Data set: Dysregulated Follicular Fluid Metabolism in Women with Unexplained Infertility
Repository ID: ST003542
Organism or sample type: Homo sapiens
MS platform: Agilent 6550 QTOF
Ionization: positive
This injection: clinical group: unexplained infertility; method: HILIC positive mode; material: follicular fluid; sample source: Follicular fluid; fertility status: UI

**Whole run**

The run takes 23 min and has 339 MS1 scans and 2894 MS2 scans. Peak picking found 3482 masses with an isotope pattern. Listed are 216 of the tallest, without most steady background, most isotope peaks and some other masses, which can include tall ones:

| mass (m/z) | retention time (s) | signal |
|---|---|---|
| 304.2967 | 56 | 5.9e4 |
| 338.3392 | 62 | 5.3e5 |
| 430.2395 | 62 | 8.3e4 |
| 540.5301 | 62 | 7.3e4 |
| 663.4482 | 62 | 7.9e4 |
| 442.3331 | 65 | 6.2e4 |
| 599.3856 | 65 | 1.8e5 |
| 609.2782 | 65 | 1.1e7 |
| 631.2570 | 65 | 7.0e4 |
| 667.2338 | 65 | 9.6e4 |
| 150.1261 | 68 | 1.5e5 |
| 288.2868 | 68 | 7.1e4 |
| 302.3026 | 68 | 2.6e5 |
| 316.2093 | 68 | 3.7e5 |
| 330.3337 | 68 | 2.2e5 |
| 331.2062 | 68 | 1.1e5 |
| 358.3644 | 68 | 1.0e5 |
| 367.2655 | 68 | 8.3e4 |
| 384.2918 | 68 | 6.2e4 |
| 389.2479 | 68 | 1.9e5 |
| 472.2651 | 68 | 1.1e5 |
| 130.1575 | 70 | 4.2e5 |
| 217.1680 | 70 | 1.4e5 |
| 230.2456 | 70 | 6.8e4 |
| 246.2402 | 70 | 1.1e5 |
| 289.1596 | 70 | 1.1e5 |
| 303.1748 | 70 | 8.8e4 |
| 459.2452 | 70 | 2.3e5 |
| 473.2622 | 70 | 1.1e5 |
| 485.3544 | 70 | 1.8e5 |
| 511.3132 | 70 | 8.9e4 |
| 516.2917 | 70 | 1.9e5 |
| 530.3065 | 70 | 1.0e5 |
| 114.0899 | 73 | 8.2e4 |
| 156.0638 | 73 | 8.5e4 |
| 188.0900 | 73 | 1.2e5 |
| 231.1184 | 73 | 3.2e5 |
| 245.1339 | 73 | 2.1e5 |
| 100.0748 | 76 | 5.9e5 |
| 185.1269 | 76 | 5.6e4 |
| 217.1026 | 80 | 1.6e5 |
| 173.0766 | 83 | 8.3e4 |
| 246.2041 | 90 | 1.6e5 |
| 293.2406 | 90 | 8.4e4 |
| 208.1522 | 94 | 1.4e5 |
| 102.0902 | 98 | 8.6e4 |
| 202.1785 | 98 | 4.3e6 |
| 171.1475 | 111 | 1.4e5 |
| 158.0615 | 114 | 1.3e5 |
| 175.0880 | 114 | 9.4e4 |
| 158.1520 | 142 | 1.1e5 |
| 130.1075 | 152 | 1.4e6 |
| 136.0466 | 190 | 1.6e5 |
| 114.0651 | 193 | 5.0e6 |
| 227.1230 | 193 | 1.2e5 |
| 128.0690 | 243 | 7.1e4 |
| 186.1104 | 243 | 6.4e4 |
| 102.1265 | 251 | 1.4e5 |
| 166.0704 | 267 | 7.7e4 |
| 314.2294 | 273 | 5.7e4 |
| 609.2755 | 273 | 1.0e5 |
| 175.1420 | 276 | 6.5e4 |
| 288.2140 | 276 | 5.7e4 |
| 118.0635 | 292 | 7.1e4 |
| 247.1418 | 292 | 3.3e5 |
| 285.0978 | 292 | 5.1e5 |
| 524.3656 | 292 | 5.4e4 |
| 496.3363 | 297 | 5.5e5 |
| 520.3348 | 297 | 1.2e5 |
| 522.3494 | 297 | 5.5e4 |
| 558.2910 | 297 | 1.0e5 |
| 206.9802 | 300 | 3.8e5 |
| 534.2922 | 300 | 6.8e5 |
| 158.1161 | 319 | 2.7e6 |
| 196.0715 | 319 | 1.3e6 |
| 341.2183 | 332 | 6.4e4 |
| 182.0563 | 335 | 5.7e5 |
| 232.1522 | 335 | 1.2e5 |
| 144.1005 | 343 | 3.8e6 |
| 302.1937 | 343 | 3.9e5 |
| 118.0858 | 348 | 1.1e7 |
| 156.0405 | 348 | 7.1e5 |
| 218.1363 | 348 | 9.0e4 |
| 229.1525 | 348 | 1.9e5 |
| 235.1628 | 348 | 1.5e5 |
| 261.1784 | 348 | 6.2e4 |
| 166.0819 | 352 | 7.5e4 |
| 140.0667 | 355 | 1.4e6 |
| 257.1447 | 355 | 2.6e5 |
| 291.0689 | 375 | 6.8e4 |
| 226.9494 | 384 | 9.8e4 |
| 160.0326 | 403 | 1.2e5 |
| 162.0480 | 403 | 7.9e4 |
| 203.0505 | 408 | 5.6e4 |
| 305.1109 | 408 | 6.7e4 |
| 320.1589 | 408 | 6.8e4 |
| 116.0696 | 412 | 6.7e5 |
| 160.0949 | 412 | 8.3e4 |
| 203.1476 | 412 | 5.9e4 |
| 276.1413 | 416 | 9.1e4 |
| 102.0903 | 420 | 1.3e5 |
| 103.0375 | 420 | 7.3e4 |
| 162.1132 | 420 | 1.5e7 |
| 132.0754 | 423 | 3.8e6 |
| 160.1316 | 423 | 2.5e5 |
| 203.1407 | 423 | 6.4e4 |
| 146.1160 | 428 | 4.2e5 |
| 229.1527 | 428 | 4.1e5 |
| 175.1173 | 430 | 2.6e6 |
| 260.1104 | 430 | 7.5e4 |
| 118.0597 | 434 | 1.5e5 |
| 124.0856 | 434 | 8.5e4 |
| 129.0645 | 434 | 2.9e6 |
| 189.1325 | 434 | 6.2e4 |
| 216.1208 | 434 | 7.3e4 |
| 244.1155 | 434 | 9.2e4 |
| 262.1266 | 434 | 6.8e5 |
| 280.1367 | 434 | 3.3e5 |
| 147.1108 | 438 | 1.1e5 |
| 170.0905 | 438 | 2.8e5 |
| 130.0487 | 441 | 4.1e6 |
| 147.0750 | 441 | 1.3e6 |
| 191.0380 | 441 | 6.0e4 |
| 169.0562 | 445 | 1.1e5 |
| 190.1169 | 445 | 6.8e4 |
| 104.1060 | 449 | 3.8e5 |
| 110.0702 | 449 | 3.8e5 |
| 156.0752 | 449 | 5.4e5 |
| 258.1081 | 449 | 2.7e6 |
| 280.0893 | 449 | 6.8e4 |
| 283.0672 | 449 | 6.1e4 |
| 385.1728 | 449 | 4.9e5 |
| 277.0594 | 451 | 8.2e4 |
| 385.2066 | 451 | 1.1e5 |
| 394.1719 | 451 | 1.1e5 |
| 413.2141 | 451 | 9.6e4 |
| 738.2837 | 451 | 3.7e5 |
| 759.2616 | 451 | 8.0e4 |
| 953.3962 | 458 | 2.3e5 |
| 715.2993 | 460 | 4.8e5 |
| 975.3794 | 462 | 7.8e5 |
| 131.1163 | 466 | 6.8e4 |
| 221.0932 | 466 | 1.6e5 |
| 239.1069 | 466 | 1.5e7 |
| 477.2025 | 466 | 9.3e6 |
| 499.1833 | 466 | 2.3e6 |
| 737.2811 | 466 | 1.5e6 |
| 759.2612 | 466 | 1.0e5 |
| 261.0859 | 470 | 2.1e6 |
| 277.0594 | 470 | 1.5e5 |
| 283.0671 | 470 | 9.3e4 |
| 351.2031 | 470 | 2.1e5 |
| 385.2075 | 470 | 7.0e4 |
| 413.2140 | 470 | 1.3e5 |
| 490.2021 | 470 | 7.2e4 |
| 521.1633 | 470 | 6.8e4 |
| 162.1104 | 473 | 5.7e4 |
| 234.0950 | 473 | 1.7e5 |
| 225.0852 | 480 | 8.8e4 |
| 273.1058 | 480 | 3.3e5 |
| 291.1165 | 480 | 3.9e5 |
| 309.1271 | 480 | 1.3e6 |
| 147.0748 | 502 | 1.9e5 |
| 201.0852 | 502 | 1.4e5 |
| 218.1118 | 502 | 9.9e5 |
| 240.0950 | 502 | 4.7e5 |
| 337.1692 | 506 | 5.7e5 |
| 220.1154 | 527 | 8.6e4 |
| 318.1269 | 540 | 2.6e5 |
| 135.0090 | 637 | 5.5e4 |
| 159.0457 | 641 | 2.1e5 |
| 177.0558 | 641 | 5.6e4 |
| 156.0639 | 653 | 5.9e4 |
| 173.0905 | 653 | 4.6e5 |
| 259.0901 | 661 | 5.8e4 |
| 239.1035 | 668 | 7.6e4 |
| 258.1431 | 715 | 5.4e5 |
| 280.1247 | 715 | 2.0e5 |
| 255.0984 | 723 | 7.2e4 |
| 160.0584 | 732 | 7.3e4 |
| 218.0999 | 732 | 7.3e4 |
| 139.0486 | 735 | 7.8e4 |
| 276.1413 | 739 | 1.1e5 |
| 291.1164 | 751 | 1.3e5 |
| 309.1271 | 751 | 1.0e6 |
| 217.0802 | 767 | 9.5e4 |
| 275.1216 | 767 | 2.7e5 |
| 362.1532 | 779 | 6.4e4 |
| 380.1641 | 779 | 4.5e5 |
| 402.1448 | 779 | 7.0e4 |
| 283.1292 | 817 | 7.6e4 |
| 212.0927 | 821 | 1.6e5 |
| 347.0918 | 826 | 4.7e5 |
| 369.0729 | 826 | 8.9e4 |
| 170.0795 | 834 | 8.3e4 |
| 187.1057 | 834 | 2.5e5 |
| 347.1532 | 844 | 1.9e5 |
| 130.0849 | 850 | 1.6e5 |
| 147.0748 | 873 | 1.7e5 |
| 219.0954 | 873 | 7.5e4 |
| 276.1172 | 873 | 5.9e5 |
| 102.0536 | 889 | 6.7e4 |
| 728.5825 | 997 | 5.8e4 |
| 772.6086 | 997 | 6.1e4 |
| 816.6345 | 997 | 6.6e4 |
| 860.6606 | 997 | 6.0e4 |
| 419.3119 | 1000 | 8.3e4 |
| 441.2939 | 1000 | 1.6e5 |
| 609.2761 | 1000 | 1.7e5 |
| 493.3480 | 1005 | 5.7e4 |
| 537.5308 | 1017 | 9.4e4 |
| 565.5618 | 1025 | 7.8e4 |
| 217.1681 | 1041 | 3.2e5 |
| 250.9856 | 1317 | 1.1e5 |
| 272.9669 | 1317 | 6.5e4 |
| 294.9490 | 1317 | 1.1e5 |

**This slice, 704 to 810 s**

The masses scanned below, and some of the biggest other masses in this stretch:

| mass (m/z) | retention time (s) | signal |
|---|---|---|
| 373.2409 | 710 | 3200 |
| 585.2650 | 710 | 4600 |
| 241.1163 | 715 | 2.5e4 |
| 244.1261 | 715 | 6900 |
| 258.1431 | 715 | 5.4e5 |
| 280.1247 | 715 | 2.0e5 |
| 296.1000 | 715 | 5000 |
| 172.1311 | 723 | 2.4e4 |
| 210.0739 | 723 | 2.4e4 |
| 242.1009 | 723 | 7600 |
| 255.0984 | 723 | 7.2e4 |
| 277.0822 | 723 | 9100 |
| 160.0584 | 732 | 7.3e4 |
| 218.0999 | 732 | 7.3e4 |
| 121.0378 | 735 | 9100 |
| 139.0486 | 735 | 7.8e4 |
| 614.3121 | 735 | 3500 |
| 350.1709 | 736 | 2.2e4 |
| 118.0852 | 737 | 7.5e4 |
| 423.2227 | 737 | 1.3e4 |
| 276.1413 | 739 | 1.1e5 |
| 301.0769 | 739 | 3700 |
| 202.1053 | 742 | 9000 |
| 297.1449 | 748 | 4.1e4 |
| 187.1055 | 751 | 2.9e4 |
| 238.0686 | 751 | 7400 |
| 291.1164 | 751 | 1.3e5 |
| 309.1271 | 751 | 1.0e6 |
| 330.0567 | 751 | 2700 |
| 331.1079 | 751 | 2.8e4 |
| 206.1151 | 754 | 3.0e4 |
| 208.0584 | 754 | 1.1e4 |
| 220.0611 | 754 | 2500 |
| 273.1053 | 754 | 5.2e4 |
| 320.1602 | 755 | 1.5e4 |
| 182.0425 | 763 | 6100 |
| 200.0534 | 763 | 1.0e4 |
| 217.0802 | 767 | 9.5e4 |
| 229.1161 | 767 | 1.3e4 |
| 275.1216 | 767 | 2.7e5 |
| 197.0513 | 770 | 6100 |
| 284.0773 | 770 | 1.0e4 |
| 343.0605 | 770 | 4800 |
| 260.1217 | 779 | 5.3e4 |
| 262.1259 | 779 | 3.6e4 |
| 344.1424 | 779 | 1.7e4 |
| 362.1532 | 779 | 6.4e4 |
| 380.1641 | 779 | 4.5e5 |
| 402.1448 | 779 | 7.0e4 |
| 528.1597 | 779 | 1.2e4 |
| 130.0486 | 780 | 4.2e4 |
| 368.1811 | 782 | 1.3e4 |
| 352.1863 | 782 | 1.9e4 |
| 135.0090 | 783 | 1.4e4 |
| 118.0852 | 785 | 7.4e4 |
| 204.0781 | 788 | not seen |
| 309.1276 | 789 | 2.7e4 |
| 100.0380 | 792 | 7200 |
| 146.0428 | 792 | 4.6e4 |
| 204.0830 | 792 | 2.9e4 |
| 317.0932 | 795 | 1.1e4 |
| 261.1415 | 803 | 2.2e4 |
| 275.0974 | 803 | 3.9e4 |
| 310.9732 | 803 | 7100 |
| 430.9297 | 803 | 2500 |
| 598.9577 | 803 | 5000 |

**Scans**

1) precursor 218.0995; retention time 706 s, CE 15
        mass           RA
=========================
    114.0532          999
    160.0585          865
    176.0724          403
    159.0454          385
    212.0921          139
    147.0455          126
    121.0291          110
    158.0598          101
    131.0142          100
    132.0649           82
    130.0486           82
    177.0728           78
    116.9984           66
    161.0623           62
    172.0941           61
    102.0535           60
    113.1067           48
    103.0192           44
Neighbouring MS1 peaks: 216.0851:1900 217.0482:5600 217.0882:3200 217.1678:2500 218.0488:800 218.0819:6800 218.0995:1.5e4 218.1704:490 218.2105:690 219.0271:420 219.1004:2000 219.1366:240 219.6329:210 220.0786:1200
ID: Likely formula C9H15NO5 ([M+H]+, ion C9H16NO5+). Class: Carboxylic acids and derivatives.
Candidates for C9H15NO5 [M+H]+, with the chance of each: CC(=O)CC(C)NC(CC(=O)O)C(=O)O, p=0.18 | other, p=0.82
Assigned peaks: 102.0535: C4H8NO2+ | 114.0532: C5H8NO2+ | 130.0486: C5H8NO3+ (C4H8O2 lost) | 132.0649: C5H10NO3+ (C4H6O2 lost) | 160.0585: C6H10NO4+ (C3H6O lost)

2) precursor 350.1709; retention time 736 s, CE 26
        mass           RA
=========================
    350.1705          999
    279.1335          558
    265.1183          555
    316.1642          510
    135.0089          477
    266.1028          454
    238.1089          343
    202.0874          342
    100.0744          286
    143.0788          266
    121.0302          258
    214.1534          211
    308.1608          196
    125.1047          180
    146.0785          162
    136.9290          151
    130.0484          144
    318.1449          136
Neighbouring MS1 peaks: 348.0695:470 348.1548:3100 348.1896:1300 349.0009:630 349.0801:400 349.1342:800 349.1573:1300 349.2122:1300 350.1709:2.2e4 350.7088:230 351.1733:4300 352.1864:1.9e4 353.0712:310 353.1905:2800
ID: Neutral losses: CH4O to 318.1449, C2H2O to 308.1608. Small ions: 130.0484 C5H8NO3+.

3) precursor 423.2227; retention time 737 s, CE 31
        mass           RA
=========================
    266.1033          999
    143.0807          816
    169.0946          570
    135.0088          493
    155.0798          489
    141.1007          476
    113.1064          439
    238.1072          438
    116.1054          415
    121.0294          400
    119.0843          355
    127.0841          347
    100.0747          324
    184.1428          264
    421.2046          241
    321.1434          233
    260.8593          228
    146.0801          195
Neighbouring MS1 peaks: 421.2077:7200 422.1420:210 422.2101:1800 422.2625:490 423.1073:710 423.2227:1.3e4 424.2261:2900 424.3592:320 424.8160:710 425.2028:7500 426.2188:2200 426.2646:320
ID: Small ions: 146.0801 C6H12NO3+, 119.0843 C9H11+, 113.1064 C6H13N2+.

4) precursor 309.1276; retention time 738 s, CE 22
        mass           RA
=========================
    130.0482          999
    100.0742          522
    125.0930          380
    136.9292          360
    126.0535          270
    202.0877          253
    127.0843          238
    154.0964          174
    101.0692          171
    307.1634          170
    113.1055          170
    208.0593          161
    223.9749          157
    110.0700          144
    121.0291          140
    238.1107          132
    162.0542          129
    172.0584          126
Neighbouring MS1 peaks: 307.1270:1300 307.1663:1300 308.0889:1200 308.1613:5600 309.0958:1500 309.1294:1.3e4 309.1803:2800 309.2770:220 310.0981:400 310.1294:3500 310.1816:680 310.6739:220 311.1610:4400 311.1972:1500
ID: Likely formula C11H20N2O8 ([M+H]+, ion C11H21N2O8+). Class: Carboxylic acids and derivatives. A better scan would help confirm this.
Candidates for C11H20N2O8 [M+H]+, with the chance of each: NC(=O)CCC(NC1OC(CO)C(O)C(O)C1O)C(=O)O, p=0.16 | NC(=O)CCC(NC(C=O)C(O)C(O)C(O)CO)C(=O)O (in silico), p=0.03 | other, p=0.81
Assigned peaks: 100.0742: C5H10NO+ | 101.0692: C4H9N2O+ | 113.1055: C6H13N2+ | 126.0535: C6H8NO2+ | 130.0482: C5H8NO3+ | 162.0542: C9H8NO2+ | 172.0584: C7H10NO4+ | 208.0593: C10H10NO4+

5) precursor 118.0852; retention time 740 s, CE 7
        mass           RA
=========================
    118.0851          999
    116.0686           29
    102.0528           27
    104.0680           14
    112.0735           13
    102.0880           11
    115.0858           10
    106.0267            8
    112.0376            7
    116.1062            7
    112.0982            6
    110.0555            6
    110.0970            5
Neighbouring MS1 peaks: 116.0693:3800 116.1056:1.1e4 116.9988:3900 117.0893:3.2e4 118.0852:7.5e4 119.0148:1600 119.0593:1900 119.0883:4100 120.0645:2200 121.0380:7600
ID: The ion is C5H12NO2+. A better scan would help confirm this.

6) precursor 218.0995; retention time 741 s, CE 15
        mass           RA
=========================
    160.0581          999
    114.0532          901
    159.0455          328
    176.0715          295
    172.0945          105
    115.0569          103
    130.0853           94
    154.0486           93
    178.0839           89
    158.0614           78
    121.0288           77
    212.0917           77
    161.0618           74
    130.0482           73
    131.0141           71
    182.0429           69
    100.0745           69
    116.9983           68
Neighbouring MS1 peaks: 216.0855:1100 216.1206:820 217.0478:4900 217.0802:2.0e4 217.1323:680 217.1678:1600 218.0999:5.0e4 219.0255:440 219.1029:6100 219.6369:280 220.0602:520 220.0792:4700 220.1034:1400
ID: Likely formula C9H15NO5 ([M+H]+, ion C9H16NO5+). Much of the strong signal is not assigned to this ion.

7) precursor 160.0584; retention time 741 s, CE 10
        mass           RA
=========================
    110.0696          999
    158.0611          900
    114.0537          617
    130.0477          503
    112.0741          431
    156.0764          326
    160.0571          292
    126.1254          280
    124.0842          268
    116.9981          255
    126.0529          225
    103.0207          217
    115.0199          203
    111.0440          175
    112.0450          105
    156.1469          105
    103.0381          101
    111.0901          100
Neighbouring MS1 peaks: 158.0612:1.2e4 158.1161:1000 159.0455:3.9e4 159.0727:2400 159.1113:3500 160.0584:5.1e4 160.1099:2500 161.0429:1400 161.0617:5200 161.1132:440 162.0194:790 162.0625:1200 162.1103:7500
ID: The ion is C6H10NO4+. Possibly formed in the source. Much of the strong signal is not assigned to this ion.

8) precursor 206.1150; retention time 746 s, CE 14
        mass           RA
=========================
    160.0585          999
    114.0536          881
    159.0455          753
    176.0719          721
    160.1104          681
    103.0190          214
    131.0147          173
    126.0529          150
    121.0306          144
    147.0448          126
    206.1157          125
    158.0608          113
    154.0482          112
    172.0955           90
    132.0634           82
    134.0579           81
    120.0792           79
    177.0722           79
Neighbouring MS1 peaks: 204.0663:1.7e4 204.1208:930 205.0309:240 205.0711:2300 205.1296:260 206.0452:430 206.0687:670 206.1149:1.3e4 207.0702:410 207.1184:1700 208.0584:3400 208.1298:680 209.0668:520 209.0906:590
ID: Best ion formula, uncertain: C12H16NO2+. The call may need more than this one scan.

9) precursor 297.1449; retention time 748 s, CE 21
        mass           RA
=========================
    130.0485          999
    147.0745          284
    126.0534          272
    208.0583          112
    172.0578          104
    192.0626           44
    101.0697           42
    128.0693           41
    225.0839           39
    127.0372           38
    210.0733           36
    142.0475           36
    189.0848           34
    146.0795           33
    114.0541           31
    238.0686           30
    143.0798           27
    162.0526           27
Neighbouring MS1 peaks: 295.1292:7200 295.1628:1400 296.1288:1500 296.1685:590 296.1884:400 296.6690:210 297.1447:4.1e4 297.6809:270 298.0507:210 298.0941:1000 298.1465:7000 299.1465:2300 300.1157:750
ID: Small ions: 147.0745 C5H11N2O3+, 130.0485 C5H8NO3+.

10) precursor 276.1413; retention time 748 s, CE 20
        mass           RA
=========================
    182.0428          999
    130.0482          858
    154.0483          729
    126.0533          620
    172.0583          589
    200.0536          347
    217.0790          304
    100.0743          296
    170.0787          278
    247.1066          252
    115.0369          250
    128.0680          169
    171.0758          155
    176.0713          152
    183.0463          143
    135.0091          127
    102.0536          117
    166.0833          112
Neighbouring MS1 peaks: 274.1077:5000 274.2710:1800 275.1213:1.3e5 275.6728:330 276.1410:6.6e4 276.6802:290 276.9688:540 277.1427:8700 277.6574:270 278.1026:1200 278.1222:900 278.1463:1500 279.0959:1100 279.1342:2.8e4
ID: Small ions: 130.0482 C5H8NO3+, 102.0536 C4H8NO2+.

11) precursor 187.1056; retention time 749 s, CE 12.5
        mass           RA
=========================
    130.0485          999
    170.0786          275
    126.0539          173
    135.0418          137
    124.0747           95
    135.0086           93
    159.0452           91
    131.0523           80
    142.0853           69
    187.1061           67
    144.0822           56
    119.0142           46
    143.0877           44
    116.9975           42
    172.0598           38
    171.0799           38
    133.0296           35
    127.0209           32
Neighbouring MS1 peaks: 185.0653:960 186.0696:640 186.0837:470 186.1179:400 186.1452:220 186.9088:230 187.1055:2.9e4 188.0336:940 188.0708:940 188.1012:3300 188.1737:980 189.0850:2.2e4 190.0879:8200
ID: Neutral losses: NH3 to 170.0786. Small ions: 142.0853 C7H12NO2+, 130.0485 C5H8NO3+.

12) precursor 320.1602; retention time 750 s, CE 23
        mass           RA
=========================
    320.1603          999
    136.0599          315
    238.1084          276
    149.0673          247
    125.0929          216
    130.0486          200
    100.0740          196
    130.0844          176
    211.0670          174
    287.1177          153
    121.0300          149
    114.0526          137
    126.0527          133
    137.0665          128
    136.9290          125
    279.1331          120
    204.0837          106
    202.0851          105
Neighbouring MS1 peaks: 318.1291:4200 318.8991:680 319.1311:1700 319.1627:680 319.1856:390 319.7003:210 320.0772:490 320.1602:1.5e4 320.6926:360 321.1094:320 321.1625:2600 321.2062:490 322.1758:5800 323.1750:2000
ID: Small ions: 130.0486 C5H8NO3+.

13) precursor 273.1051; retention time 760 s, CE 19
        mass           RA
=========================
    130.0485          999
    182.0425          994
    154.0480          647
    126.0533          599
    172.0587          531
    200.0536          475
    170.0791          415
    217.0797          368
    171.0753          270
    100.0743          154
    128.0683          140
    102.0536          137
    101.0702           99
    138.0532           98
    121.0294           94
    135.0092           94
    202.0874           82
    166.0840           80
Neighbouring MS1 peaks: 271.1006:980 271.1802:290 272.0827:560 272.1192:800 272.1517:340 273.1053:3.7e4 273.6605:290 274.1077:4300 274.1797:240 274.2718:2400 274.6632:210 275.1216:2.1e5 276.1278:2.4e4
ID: The ion is C11H17N2O6+. Possibly formed in the source.
Assigned peaks: 100.0743: C5H10NO+ | 101.0702: C4H9N2O+ | 102.0536: C4H8NO2+ | 126.0533: C6H8NO2+ | 130.0485: C5H8NO3+ | 138.0532: C7H8NO2+ | 154.0480: C7H8NO3+ | 166.0840: C9H12NO2+ | 170.0791: C8H12NO3+ | 171.0753: C7H11N2O3+ | 172.0587: C7H10NO4+ | 182.0425: C8H8NO4+ (C3H9NO2 lost) | 200.0536: C8H10NO5+ (C3H7NO lost) | 217.0797: C8H13N2O5+ (C3H4O lost)

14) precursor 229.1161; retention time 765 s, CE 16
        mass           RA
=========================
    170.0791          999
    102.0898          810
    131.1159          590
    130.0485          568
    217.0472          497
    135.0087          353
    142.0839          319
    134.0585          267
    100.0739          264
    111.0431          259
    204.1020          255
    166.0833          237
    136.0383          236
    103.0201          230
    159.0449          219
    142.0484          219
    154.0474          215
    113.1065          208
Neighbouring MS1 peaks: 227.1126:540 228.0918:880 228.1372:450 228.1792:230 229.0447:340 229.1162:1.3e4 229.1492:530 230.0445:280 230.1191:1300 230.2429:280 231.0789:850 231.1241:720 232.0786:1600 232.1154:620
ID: Neutral losses: C5H7NO3 to 100.0739. Small ions: 142.0484 C6H8NO3+, 130.0485 C5H8NO3+, 113.1065 C6H13N2+. Formula candidates: C10H17N2O4+ 0.33.

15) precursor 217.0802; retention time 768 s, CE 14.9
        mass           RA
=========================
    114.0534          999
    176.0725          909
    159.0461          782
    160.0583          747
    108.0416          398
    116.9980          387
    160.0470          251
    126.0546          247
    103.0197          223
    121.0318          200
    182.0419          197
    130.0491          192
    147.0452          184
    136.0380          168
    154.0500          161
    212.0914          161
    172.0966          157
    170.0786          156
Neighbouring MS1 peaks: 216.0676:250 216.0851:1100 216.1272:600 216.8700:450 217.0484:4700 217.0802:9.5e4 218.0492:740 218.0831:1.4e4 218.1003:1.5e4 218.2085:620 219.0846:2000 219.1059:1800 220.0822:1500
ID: Best ion formula, uncertain: C8H13N2O5+.

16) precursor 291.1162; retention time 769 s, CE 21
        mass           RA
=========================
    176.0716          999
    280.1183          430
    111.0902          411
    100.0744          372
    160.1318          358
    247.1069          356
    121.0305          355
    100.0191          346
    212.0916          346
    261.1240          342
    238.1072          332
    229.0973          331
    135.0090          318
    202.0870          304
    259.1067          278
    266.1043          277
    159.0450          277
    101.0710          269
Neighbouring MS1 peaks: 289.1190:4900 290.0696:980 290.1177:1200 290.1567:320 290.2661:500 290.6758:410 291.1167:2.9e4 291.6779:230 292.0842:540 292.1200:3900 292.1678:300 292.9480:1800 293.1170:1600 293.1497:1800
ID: The ion is C11H19N2O7+. Another ion of the same compound would help confirm this.

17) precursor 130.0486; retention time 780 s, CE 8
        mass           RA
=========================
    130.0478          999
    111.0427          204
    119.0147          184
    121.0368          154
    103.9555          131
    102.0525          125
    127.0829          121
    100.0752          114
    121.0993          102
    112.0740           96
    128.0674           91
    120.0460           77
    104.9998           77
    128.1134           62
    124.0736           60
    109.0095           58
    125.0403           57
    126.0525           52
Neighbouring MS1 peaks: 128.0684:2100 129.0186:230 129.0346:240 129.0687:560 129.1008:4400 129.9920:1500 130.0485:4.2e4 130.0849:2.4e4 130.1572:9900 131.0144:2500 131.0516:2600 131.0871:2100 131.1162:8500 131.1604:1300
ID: Best ion formula, uncertain: C5H8NO3+.

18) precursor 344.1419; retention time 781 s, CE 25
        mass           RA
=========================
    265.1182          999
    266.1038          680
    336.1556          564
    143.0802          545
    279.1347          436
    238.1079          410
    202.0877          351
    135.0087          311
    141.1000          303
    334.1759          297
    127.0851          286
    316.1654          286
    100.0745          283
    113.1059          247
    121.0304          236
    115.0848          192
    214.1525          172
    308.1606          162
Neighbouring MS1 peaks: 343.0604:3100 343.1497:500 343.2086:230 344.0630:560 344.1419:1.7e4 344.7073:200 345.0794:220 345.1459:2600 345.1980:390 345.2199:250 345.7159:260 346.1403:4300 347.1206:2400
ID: Small ions: 143.0802 C6H11N2O2+, 115.0848 C5H11N2O+, 113.1059 C6H13N2+.

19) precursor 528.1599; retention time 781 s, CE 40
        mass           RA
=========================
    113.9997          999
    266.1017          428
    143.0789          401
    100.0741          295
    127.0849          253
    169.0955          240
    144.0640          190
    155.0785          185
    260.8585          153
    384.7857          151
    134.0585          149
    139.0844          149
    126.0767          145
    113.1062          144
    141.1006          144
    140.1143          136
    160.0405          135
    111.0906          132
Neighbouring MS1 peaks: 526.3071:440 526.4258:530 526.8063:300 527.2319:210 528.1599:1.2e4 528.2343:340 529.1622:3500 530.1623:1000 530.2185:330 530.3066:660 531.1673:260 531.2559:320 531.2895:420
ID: Small ions: 144.0640 C6H10NO3+, 113.1062 C6H13N2+, 111.0906 C6H11N2+.

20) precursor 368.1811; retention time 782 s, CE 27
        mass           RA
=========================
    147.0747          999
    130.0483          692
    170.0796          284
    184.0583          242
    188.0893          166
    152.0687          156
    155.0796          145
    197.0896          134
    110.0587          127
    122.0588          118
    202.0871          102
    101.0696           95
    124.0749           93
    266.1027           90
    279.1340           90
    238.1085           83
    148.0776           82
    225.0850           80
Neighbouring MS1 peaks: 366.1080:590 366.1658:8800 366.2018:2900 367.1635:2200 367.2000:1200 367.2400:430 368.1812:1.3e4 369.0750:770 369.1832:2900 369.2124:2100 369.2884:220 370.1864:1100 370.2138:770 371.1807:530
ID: Small ions: 147.0747 C5H11N2O3+, 130.0483 C5H8NO3+, 124.0749 C7H10NO+, 101.0696 C4H9N2O+. Formula candidates: C14H30N3O6S+ 0.10; C17H26N3O6+ 0.08.

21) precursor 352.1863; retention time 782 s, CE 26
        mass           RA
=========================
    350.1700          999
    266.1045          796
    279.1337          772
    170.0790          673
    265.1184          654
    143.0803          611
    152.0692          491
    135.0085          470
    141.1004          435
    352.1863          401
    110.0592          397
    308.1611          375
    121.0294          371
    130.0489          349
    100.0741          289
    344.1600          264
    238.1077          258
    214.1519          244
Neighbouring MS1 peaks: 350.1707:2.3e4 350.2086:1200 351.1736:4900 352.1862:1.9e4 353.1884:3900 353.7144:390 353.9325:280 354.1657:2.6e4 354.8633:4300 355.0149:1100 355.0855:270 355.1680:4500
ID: Small ions: 143.0803 C6H11N2O2+, 130.0489 C5H8NO3+.

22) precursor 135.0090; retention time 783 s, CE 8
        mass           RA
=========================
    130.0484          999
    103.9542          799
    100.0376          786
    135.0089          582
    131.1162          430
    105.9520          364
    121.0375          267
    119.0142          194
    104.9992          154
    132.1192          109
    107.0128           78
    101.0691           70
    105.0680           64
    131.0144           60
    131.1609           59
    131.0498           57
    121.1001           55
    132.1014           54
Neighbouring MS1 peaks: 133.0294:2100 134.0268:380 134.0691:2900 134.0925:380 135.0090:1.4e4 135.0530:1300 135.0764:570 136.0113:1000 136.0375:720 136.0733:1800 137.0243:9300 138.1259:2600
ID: Neutral losses: CH2O to 104.9992.

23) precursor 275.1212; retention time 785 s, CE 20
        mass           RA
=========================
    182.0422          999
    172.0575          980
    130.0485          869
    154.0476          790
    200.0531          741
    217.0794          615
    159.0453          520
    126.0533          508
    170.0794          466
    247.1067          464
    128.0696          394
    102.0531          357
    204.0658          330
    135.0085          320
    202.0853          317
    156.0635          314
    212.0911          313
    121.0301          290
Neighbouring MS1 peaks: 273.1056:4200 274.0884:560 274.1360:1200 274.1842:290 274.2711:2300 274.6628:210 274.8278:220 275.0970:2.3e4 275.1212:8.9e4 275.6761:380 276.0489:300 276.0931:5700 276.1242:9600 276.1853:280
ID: Small ions: 130.0485 C5H8NO3+.

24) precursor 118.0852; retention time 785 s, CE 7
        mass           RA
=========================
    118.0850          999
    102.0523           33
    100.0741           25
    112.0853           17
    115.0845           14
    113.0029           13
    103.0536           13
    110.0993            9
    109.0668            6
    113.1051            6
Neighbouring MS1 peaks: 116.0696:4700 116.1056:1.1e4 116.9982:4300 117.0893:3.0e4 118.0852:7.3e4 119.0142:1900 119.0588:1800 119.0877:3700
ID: Best ion formula, uncertain: C5H12NO2+.

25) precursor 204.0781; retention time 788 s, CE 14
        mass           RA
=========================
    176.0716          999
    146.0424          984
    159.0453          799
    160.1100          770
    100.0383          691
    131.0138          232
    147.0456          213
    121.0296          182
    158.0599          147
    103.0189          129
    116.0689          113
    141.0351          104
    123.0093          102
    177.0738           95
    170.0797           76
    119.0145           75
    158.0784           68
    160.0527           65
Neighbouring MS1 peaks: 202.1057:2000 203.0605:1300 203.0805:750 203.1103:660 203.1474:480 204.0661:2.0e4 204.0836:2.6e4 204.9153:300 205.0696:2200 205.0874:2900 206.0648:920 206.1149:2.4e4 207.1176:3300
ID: Small ions: 116.0689 C5H10NO2+, 100.0383 C4H6NO2+.

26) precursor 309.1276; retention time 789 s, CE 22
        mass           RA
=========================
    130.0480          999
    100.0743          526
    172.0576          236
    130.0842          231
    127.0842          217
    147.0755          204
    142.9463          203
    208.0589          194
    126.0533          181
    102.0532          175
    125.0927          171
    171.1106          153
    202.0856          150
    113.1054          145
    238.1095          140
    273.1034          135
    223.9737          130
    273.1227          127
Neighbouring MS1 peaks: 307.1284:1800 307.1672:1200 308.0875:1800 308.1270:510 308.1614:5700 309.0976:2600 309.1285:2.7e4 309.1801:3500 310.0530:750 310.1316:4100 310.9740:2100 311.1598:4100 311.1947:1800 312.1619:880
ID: Likely formula C11H20N2O8 ([M+H]+, ion C11H21N2O8+). Class: Carboxylic acids and derivatives. A better scan would help confirm this.
Candidates for C11H20N2O8 [M+H]+, with the chance of each: NC(=O)CCC(NC1OC(CO)C(O)C(O)C1O)C(=O)O, p=0.16 | NC(=O)CCC(NC(C=O)C(O)C(O)C(O)CO)C(=O)O (in silico), p=0.03 | other, p=0.81
Assigned peaks: 100.0743: C5H10NO+ | 102.0532: C4H8NO2+ | 126.0533: C6H8NO2+ | 130.0480: C5H8NO3+ | 130.0842: C6H12NO2+ | 147.0755: C5H11N2O3+ | 171.1106: C8H15N2O2+ | 208.0589: C10H10NO4+

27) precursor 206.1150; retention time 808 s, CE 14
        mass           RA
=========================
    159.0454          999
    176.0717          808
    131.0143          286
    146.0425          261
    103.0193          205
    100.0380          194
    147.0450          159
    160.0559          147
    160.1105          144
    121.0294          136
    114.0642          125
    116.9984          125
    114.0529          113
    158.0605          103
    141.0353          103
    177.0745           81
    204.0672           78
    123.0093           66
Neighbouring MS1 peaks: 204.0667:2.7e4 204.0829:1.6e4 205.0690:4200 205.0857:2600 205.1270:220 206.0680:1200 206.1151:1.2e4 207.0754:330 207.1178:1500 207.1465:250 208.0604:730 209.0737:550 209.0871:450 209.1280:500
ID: Best ion formula, uncertain: C12H16NO2+. The call may need more than this one scan. Much of the strong signal is not assigned to this ion.

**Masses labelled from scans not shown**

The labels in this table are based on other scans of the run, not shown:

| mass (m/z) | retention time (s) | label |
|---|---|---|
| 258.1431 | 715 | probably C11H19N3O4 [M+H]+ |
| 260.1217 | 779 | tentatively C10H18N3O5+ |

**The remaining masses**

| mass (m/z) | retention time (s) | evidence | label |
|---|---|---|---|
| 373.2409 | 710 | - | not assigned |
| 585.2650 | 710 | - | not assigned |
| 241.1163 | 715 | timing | probably [M+H-NH3]+ of the molecule that gives 258.1431 (C11H19N3O4) |
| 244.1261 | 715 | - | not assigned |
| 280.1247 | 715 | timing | probably [M+Na]+ of the molecule that gives 258.1431 (C11H19N3O4) |
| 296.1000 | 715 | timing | probably [M+K]+ of the molecule that gives 258.1431 (C11H19N3O4) |
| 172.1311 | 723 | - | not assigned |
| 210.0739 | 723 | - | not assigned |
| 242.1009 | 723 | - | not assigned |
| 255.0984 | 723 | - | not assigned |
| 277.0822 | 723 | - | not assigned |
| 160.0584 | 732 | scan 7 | probably C6H10NO4+ (the spectrum may be mixed) |
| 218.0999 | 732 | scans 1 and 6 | probably C9H15NO5 [M+H]+ |
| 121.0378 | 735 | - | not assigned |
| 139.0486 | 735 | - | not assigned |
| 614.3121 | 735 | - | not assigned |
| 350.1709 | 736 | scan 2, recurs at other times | not assigned (perhaps background, or a peak's tail) |
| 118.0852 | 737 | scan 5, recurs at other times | probably C5H12NO2+ (perhaps background, or a peak's tail) |
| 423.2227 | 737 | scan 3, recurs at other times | not assigned (perhaps background, or a peak's tail) |
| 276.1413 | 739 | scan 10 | not assigned |
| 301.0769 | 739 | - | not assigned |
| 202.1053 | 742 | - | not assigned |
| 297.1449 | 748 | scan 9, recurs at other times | not assigned (perhaps background, or a peak's tail) |
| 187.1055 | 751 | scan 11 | not assigned |
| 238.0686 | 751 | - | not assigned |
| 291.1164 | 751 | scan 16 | probably C11H19N2O7+ |
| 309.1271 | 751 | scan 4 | probably C11H20N2O8 [M+H]+ |
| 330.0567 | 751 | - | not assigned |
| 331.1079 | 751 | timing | probably [M+Na]+ of the molecule that gives 309.1271 (C11H20N2O8) |
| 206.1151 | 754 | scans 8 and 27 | tentatively C12H16NO2+ |
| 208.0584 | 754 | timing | probably an in-source fragment of the molecule that gives 309.1271 (C11H20N2O8) |
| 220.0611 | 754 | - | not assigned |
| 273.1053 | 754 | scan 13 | probably C11H17N2O6+ |
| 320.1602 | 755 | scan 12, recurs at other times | not assigned (perhaps background, or a peak's tail) |
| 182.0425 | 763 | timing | probably [M+H-H2O]+ of the molecule that gives 217.0802 (tentatively C8H9NO5) |
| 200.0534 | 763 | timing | probably [M+H]+ of the molecule that gives 217.0802 (tentatively C8H9NO5) |
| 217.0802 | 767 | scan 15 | tentatively C8H13N2O5+, which with 200.0534 and 182.0425 fits [M+NH4]+ of C8H9NO5 |
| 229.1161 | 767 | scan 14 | not assigned |
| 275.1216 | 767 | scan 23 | not assigned |
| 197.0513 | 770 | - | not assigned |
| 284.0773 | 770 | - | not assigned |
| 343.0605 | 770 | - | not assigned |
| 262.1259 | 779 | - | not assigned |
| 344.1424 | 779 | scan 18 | not assigned |
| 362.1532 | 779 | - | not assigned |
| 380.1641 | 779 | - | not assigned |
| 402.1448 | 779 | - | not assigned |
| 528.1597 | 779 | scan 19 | not assigned |
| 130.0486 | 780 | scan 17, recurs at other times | tentatively C5H8NO3+ (perhaps background, or a peak's tail) |
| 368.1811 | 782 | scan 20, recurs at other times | not assigned (perhaps background, or a peak's tail) |
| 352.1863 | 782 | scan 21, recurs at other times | not assigned (perhaps background, or a peak's tail) |
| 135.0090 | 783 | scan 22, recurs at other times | not assigned (perhaps background, or a peak's tail) |
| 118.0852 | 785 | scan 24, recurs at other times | tentatively C5H12NO2+ (perhaps background, or a peak's tail) |
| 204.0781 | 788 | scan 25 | not assigned |
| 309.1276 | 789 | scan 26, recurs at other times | probably C11H20N2O8 [M+H]+ (perhaps background, or a peak's tail) |
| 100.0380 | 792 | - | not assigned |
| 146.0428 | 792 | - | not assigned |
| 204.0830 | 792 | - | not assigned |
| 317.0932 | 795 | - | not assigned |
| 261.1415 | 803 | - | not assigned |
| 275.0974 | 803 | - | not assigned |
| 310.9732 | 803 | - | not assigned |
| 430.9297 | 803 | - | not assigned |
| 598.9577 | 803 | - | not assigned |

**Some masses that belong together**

- At 715 s, 4 masses probably come from one molecule, C11H19N3O4: 258.1431 [M+H]+, 280.1247 [M+Na]+, 296.1000 [M+K]+ and 241.1163 [M+H-NH3]+.
- At 751 s, 3 masses probably come from one molecule, C11H20N2O8: 309.1271 [M+H]+, 331.1079 [M+Na]+ and 208.0584 fragment.
- At 767 s, 3 masses probably come from one molecule, C8H9NO5: 217.0802 [M+NH4]+, 200.0534 [M+H]+ and 182.0425 [M+H-H2O]+.